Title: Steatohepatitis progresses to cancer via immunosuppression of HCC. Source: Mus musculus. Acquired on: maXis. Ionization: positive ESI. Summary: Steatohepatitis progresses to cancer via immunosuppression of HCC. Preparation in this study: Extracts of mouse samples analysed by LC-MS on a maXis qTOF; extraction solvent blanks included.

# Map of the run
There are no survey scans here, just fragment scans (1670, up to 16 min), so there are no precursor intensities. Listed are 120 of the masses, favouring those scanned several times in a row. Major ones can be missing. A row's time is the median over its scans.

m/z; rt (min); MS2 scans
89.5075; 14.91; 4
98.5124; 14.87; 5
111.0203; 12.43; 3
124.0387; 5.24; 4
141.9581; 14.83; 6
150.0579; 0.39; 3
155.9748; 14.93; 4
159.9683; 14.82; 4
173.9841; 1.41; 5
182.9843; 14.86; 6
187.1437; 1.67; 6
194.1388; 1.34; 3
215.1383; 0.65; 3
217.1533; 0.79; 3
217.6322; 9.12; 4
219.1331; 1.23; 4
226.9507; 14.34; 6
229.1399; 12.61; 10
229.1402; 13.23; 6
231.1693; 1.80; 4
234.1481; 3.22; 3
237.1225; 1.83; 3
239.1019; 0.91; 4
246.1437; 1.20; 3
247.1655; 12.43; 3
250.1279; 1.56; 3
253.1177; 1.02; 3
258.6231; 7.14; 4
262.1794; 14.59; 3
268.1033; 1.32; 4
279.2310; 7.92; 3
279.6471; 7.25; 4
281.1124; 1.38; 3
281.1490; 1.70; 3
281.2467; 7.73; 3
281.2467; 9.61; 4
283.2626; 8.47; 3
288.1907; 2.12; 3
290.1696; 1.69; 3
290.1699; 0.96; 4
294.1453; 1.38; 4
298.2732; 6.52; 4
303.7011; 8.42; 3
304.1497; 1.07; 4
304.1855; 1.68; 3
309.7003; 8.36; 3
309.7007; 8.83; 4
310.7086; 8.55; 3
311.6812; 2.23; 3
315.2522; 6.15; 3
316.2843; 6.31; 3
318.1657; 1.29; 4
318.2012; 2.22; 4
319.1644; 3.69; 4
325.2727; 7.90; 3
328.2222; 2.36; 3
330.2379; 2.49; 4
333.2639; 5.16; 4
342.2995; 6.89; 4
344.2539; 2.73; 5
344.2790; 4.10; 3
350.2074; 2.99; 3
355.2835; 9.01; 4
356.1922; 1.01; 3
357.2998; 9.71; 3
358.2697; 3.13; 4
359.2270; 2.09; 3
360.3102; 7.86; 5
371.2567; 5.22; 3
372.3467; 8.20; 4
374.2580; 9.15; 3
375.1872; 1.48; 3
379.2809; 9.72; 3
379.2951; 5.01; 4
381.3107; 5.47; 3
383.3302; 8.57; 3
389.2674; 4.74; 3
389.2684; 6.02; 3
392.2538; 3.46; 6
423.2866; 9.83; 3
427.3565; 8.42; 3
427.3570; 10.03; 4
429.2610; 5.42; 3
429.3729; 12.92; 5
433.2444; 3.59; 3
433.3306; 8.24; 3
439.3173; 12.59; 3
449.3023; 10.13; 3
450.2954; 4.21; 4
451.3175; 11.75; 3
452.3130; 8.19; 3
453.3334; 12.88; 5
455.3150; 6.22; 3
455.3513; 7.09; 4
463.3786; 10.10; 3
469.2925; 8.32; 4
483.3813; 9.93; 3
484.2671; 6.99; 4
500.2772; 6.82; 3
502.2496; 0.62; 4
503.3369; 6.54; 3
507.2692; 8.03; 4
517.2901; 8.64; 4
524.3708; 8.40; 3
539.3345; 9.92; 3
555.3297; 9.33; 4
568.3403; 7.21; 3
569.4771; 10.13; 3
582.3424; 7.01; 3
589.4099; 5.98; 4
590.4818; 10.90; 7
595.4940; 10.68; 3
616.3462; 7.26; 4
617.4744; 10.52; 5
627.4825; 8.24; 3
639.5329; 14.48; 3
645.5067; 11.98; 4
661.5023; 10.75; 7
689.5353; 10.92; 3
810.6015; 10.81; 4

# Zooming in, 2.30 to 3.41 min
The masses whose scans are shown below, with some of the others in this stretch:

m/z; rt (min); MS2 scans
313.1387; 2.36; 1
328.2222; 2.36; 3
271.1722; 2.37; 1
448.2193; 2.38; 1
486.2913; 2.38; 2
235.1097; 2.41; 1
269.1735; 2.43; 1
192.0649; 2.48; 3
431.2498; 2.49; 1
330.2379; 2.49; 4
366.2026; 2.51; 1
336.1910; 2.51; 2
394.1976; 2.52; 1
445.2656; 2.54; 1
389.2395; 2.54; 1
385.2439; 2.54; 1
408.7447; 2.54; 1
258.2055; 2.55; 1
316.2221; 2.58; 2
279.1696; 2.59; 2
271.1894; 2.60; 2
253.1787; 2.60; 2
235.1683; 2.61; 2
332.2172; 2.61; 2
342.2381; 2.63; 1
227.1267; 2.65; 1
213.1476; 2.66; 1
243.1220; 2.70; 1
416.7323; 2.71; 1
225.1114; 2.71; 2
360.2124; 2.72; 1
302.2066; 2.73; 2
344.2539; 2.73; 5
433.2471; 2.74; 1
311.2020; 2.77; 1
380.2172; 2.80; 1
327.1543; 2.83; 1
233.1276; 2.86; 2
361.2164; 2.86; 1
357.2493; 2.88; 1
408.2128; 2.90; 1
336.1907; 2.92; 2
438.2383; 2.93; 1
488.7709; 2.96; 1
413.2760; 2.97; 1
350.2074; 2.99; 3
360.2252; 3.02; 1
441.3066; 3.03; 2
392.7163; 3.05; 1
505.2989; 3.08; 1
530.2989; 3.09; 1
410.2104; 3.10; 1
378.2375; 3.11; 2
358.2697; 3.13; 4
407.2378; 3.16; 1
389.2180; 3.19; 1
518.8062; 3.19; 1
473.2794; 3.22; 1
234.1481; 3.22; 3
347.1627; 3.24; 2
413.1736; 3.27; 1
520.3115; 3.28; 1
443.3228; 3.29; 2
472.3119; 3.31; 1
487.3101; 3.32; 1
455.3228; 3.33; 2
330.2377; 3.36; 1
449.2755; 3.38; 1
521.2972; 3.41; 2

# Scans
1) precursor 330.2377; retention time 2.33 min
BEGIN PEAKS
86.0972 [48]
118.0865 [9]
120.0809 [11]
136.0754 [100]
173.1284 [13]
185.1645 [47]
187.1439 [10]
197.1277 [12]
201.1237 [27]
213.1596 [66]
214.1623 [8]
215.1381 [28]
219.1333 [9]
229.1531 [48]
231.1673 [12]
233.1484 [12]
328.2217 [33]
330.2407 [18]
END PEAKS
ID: C16H32N3O4+; most likely C16H31N3O4 as [M+H]+. No structure assigned. (p = 0.77)

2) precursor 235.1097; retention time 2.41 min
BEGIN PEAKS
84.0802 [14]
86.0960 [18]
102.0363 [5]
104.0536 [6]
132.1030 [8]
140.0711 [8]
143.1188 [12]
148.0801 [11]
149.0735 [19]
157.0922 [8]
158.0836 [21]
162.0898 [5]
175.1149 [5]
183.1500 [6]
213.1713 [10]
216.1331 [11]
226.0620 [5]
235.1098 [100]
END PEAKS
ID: Tentative composition C9H19N2O3S+. This spectrum alone may not be enough to confirm it.

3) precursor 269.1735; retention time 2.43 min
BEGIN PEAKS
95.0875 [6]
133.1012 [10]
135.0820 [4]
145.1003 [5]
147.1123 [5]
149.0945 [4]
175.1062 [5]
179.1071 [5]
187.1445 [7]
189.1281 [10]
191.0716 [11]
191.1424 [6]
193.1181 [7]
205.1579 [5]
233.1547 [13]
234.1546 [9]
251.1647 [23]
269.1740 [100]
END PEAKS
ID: Precursor loses CH2O2 + H2O to 205.1579. Low-mass fragments fit 147.1123 C6H15N2O2+, 133.1012 C10H13+. No confident formula. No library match.

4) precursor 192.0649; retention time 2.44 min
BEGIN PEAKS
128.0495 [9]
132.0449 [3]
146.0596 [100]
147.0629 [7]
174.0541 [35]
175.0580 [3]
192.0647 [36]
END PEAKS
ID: Precursor loses H2O to 174.0541, CH2O2 to 146.0596. Likely (2-oxo-2,3-dihydro-1H-indol-3-yl)acetic acid, O=C(O)CC1C(O)=Nc2ccccc21 (C10H9NO3, [M+H]+). (p = 0.78). Likely class: Indoles and derivatives.
Structure candidates for C10H9NO3 [M+H]+, most likely first: (2-oxo-2,3-dihydro-1H-indol-3-yl)acetic acid, O=C(O)CC1C(O)=Nc2ccccc21: 78%; 4-hydroxy-1,2-dihydroquinoline-2-carboxylic acid, O=C(O)C1C=C(O)c2ccccc2N1: 3%; other: 19%

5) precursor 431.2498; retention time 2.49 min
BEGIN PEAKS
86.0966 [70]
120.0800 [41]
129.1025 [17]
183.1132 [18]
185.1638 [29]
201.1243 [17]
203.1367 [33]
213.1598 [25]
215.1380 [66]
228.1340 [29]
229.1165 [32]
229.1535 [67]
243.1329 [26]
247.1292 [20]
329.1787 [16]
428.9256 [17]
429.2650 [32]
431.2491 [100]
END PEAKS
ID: C19H35N4O7+; most likely C19H34N4O7 as [M+H]+. No structure assigned. A better scan would help confirm this. (p = 0.91)

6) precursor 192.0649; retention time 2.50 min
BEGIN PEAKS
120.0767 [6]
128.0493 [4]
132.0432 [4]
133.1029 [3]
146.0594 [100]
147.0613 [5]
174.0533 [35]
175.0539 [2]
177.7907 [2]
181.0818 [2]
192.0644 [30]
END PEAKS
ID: Precursor loses CH2O2 to 146.0594. C10H10NO3+; most likely C10H9NO3 as [M+H]+. No structure assigned. A better scan would help confirm this. (p = 0.93).
Structure candidates for C10H9NO3 [M+H]+, most likely first: (2-oxo-2,3-dihydro-1H-indol-3-yl)acetic acid, O=C(O)CC1C(O)=Nc2ccccc21: 35%; other: 65%

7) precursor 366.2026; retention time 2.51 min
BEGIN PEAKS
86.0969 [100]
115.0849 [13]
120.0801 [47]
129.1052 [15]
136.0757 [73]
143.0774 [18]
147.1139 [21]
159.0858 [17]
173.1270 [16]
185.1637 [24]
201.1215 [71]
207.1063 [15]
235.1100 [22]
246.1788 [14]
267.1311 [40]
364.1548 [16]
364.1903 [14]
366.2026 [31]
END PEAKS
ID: Tentative composition C18H28N3O5+. A better scan would help confirm this.

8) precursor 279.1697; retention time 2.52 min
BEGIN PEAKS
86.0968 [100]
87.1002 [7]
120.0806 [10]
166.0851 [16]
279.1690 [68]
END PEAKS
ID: Tentatively H-Leu-Phe-OH, CC(C)CC(N)C(=O)NC(Cc1ccccc1)C(=O)O or a related isomer (C15H22N2O3, [M+H]+). (p = 0.51)

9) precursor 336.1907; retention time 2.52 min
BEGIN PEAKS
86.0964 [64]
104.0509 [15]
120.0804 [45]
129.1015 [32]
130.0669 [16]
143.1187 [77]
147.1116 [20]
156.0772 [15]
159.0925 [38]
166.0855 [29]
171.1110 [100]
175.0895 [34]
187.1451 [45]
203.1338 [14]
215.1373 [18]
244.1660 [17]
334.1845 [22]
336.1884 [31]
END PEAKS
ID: Tentative composition C17H26N3O4+. (p = 0.65).
Structure candidates for C17H25N3O4 [M+H]+, most likely first: Gly-Leu-Phe, CC(C)CC(NC(=O)CN)C(=O)NC(Cc1ccccc1)C(=O)O: 31%; Leu-Gly-Phe, CC(C)CC(N)C(=O)NCC(=O)NC(Cc1ccccc1)C(=O)O: 9%; Gly-Ile-Phe, CCC(C)C(NC(=O)CN)C(=O)NC(Cc1ccccc1)C(=O)O: 6%; Ile-Gly-Phe, CCC(C)C(N)C(=O)NCC(=O)NC(Cc1ccccc1)C(=O)O: 3%; other: 51%

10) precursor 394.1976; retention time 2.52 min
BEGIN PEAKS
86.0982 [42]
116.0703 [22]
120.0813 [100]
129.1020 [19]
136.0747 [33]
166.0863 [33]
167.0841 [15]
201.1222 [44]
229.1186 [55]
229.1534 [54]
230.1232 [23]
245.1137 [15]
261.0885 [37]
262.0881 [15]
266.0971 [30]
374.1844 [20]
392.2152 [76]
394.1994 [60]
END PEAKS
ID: Tentative composition C19H28N3O6+. A better scan would help confirm this. (p = 0.74).
Structure candidates for C19H27N3O6 [M+H]+, most likely first: Asp-Leu-Phe, CC(C)CC(NC(=O)C(N)CC(=O)O)C(=O)NC(Cc1ccccc1)C(=O)O: 9%; Leu-Asp-Phe, CC(C)CC(N)C(=O)NC(CC(=O)O)C(=O)NC(Cc1ccccc1)C(=O)O: 4%; Asp-Ile-Phe, CCC(C)C(NC(=O)C(N)CC(=O)O)C(=O)NC(Cc1ccccc1)C(=O)O: 3%; other: 84%

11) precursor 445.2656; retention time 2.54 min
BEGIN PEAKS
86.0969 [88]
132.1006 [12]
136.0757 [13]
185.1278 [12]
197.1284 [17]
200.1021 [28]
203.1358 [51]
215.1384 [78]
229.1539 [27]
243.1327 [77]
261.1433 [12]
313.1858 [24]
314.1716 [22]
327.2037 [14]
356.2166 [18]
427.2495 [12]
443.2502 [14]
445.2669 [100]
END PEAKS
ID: C20H37N4O7+; most likely C20H36N4O7 as [M+H]+. No structure assigned. (p = 0.86)

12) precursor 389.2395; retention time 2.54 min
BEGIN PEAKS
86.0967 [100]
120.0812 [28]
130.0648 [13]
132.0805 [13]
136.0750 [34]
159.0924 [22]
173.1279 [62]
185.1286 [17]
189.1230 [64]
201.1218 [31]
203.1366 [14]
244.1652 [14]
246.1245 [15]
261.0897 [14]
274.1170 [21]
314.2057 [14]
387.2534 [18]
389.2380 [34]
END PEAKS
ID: C17H33N4O6+; most likely C17H32N4O6 as [M+H]+. No structure assigned. (p = 0.85) Likely class: Polypeptides. A better scan would help confirm this.

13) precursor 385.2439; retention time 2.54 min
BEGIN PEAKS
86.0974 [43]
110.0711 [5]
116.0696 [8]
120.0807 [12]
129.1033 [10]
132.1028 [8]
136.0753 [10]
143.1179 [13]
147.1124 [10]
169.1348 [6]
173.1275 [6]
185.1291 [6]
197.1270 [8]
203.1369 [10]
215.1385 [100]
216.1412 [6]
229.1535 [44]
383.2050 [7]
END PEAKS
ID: C18H33N4O5+; most likely C18H32N4O5 as [M+H]+. No structure assigned. (p = 0.90)

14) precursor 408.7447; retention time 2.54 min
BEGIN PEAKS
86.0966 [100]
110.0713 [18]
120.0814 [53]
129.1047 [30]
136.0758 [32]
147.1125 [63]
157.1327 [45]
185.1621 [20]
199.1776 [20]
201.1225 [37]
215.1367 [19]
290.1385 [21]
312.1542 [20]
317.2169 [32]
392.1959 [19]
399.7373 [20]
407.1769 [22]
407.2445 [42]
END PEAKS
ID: Low-mass fragments fit 147.1125 C6H15N2O2+, 120.0814 C8H10N+, 86.0966 C5H12N+. No confident formula. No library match.

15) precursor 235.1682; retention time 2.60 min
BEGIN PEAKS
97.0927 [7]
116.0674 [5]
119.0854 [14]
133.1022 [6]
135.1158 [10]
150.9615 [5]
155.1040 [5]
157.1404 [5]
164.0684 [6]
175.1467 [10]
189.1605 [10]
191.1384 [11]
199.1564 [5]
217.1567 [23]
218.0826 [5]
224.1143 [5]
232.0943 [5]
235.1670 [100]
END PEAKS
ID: Precursor loses H2O to 217.1567, C2H4O2 to 175.1467. Low-mass fragments fit 119.0854 C9H11+. No confident formula. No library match.

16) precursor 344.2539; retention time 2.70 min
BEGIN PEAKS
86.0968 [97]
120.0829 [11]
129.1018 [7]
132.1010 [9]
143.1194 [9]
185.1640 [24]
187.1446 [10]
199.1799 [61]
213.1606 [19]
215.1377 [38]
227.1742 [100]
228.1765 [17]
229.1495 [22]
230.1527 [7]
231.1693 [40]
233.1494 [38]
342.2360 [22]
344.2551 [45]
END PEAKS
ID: Tentatively Leu-Ile-Val, CCC(C)C(NC(=O)C(N)CC(C)C)C(=O)NC(C(=O)O)C(C)C or a related isomer (C17H33N3O4, [M+H]+). (p = 0.51)

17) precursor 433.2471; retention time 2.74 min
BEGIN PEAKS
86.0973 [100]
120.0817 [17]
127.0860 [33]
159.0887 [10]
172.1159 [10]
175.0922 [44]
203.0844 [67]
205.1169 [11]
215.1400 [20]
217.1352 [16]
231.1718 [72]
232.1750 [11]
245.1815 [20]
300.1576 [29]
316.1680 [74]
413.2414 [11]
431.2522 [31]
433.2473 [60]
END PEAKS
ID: C19H37N4O5S+; most likely C19H36N4O5S as [M+H]+. No structure assigned. (p = 0.84)

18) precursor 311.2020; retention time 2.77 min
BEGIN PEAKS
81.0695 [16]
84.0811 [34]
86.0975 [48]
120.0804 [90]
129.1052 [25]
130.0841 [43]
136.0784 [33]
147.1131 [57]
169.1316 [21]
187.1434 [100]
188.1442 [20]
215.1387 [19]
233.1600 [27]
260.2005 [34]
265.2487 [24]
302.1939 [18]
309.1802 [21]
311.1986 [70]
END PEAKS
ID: Low-mass fragments fit 84.0811 C5H10N+, 81.0695 C6H9+. No confident formula. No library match.

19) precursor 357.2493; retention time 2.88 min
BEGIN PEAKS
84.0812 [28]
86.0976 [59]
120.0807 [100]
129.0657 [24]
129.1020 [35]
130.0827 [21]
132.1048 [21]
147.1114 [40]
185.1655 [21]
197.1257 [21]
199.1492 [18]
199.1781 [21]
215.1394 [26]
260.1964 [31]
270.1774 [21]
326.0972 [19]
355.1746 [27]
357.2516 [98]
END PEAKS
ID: Low-mass fragments fit 120.0807 C8H10N+, 84.0812 C5H10N+. No confident formula. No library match.

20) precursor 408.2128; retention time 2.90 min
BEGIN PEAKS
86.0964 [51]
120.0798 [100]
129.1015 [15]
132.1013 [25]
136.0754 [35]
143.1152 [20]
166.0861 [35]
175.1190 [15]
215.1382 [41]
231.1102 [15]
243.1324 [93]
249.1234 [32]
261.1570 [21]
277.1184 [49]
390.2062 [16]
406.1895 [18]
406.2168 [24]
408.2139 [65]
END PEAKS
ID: C20H30N3O6+; most likely C20H29N3O6 as [M+H]+. No structure assigned. (p = 0.83).
Structure candidates for C20H29N3O6 [M+H]+, most likely first: Glu-Ile-Phe, CCC(C)C(NC(=O)C(N)CCC(=O)O)C(=O)NC(Cc1ccccc1)C(=O)O: 31%; Phe-Glu-Ile, CCC(C)C(NC(=O)C(CCC(=O)O)NC(=O)C(N)Cc1ccccc1)C(=O)O: 5%; Leu-Glu-Phe, CC(C)CC(N)C(=O)NC(CCC(=O)O)C(=O)NC(Cc1ccccc1)C(=O)O: 4%; other: 60%

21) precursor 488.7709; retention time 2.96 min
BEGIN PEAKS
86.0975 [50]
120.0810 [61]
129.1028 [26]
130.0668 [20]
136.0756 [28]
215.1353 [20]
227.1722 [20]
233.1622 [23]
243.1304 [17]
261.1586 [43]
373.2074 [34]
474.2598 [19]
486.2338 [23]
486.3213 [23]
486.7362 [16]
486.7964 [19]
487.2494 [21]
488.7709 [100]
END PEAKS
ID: Low-mass fragments fit 129.1028 C6H13N2O+, 120.0810 C8H10N+. No confident formula. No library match.

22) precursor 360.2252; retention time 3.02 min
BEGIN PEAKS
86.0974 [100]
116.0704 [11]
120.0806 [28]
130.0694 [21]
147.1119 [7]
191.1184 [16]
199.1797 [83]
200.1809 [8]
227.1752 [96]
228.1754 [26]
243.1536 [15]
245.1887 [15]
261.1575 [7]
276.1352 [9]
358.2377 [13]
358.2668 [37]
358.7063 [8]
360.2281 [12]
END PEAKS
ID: Tentative composition C20H30N3O3+. This ion alone may not settle the call. (p = 0.51)

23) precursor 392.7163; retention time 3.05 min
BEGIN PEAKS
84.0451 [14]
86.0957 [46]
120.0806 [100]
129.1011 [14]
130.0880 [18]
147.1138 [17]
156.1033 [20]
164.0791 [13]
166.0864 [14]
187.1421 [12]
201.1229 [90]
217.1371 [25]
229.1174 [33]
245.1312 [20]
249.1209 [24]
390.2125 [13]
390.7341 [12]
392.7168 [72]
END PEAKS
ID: Low-mass fragments fit 120.0806 C8H10N+, 86.0957 C5H12N+, 84.0451 C4H6NO+. No confident formula. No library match.

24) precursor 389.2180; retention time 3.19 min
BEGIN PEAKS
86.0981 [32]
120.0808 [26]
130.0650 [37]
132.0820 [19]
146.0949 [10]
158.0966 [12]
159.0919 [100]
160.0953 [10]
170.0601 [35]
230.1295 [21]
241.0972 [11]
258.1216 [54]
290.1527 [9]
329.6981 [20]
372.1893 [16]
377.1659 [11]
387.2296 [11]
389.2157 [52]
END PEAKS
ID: Tentatively CC(C)CC(NC(=O)C(C)NC(=O)C(N)Cc1c[nH]c2ccccc12)C(=O)O or a related isomer (C20H28N4O4, [M+H]+). (p = 0.52).
Structure candidates for C20H28N4O4 [M+H]+, most likely first: CC(C)CC(NC(=O)C(C)NC(=O)C(N)Cc1c[nH]c2ccccc12)C(=O)O: 14%; CCC(C)C(NC(=O)C(C)NC(=O)C(N)Cc1c[nH]c2ccccc12)C(=O)O: 8%; other: 78%

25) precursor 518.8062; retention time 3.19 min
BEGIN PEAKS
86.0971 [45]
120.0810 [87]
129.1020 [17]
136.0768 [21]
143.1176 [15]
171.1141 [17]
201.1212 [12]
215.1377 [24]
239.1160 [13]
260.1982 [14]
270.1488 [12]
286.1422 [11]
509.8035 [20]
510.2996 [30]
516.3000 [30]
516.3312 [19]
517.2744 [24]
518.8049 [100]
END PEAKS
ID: Low-mass fragments fit 120.0810 C8H10N+, 86.0971 C5H12N+. No confident formula. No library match.

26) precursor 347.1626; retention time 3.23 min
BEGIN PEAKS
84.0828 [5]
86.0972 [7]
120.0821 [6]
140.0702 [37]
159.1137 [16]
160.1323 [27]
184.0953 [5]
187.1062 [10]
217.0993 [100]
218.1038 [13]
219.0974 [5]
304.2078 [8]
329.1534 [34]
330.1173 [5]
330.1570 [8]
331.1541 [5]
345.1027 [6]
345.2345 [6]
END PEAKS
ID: Precursor loses H2O to 329.1534. Tentative composition C15H27N2O5S+. (p = 0.57)

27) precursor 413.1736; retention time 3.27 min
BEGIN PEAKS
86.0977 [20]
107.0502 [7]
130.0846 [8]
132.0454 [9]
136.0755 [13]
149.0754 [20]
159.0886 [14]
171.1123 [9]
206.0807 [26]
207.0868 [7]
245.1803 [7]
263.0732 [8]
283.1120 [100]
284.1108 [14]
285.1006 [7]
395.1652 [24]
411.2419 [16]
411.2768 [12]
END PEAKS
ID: Precursor loses H2O to 395.1652. Tentative composition C19H29N2O6S+. (p = 0.58)

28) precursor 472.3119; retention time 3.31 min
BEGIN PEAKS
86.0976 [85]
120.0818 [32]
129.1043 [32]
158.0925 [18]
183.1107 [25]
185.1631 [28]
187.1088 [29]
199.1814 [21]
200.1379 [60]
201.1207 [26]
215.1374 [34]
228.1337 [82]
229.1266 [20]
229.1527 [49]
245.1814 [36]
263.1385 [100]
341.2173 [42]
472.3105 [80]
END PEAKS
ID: Tentative composition C22H42N5O6+. (p = 0.58)

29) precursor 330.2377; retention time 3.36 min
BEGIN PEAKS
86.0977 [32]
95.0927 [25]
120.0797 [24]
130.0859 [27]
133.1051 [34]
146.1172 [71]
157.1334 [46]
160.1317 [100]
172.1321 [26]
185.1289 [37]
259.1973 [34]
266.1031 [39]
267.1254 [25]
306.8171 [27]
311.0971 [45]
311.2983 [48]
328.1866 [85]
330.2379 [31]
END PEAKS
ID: Tentative composition C16H32N3O4+. Some main peaks are unassigned, so the spectrum may be mixed.

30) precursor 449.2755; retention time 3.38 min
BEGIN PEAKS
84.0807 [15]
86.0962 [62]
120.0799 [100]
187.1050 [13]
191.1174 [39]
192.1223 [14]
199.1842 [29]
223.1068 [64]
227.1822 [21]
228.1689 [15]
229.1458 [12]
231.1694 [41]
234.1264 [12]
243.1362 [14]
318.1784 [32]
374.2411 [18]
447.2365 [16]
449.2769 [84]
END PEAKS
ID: Tentative composition C23H37N4O5+. (p = 0.59)

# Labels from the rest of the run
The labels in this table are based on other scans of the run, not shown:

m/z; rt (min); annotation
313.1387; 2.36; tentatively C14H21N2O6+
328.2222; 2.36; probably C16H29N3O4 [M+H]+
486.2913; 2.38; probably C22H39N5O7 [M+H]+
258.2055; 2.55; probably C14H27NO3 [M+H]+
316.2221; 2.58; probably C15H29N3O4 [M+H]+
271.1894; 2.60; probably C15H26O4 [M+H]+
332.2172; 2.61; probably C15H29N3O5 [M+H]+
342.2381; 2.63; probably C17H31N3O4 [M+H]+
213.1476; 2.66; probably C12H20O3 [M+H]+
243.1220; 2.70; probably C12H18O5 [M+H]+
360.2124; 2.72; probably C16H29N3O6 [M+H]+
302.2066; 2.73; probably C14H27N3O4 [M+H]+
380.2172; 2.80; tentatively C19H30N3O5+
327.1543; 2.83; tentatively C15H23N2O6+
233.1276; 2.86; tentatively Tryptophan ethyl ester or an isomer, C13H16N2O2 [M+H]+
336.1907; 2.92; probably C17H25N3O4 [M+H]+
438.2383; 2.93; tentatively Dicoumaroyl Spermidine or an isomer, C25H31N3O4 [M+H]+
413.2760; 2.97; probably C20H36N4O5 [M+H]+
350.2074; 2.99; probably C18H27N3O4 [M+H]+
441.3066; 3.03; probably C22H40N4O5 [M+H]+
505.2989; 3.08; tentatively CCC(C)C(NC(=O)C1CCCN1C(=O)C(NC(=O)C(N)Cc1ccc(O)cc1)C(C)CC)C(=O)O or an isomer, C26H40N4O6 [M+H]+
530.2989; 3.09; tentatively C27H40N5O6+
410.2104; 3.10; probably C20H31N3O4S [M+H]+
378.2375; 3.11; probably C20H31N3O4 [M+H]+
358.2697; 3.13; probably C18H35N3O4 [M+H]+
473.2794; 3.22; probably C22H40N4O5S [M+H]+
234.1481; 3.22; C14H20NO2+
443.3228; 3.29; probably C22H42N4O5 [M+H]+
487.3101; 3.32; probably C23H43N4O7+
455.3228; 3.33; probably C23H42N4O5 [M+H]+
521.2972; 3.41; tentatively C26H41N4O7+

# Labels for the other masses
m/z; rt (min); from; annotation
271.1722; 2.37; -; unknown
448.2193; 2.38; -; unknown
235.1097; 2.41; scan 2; tentatively C9H19N2O3S+
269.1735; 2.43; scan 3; unknown
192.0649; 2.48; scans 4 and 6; likely (2-oxo-2,3-dihydro-1H-indol-3-yl)acetic acid, C10H9NO3 [M+H]+
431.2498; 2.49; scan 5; probably C19H34N4O7 [M+H]+
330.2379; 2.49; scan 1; probably C16H31N3O4 [M+H]+
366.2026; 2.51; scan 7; tentatively C18H28N3O5+
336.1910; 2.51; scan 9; tentatively C17H26N3O4+
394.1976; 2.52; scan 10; tentatively C19H28N3O6+
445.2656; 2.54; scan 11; probably C20H36N4O7 [M+H]+
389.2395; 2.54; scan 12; probably C17H32N4O6 [M+H]+
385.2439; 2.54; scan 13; probably C18H32N4O5 [M+H]+
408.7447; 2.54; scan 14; unknown
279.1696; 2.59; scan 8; tentatively H-Leu-Phe-OH or an isomer, C15H22N2O3 [M+H]+
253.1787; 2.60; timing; probably [M+H-H2O]+ of the molecule that gives 271.1894 (C15H26O4)
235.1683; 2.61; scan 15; unknown
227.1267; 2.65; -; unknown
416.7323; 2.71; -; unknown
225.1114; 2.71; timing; probably [M+H-H2O]+ of the molecule that gives 243.1220 (C12H18O5)
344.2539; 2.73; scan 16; tentatively Leu-Ile-Val or an isomer, C17H33N3O4 [M+H]+
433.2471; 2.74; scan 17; probably C19H36N4O5S [M+H]+
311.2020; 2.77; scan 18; unknown
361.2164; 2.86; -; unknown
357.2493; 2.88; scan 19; unknown
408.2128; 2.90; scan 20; probably C20H29N3O6 [M+H]+
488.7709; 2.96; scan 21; unknown
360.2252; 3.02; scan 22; tentatively C20H30N3O3+
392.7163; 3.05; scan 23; unknown
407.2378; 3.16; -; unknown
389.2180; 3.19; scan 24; tentatively CC(C)CC(NC(=O)C(C)NC(=O)C(N)Cc1c[nH]c2ccccc12)C(=O)O or an isomer, C20H28N4O4 [M+H]+
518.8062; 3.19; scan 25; unknown
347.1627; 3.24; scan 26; tentatively C15H27N2O5S+
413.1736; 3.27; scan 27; tentatively C19H29N2O6S+
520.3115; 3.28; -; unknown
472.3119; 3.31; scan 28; tentatively C22H42N5O6+
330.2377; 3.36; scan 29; tentatively C16H32N3O4+ (the spectrum may be mixed)
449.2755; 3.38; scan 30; tentatively C23H37N4O5+

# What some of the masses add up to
- At 2.60 min, 2 masses probably come from one molecule, C15H26O4: 271.1894 [M+H]+ and 253.1787 [M+H-H2O]+.
- At 2.70 min, 2 masses probably come from one molecule, C12H18O5: 243.1220 [M+H]+ and 225.1114 [M+H-H2O]+.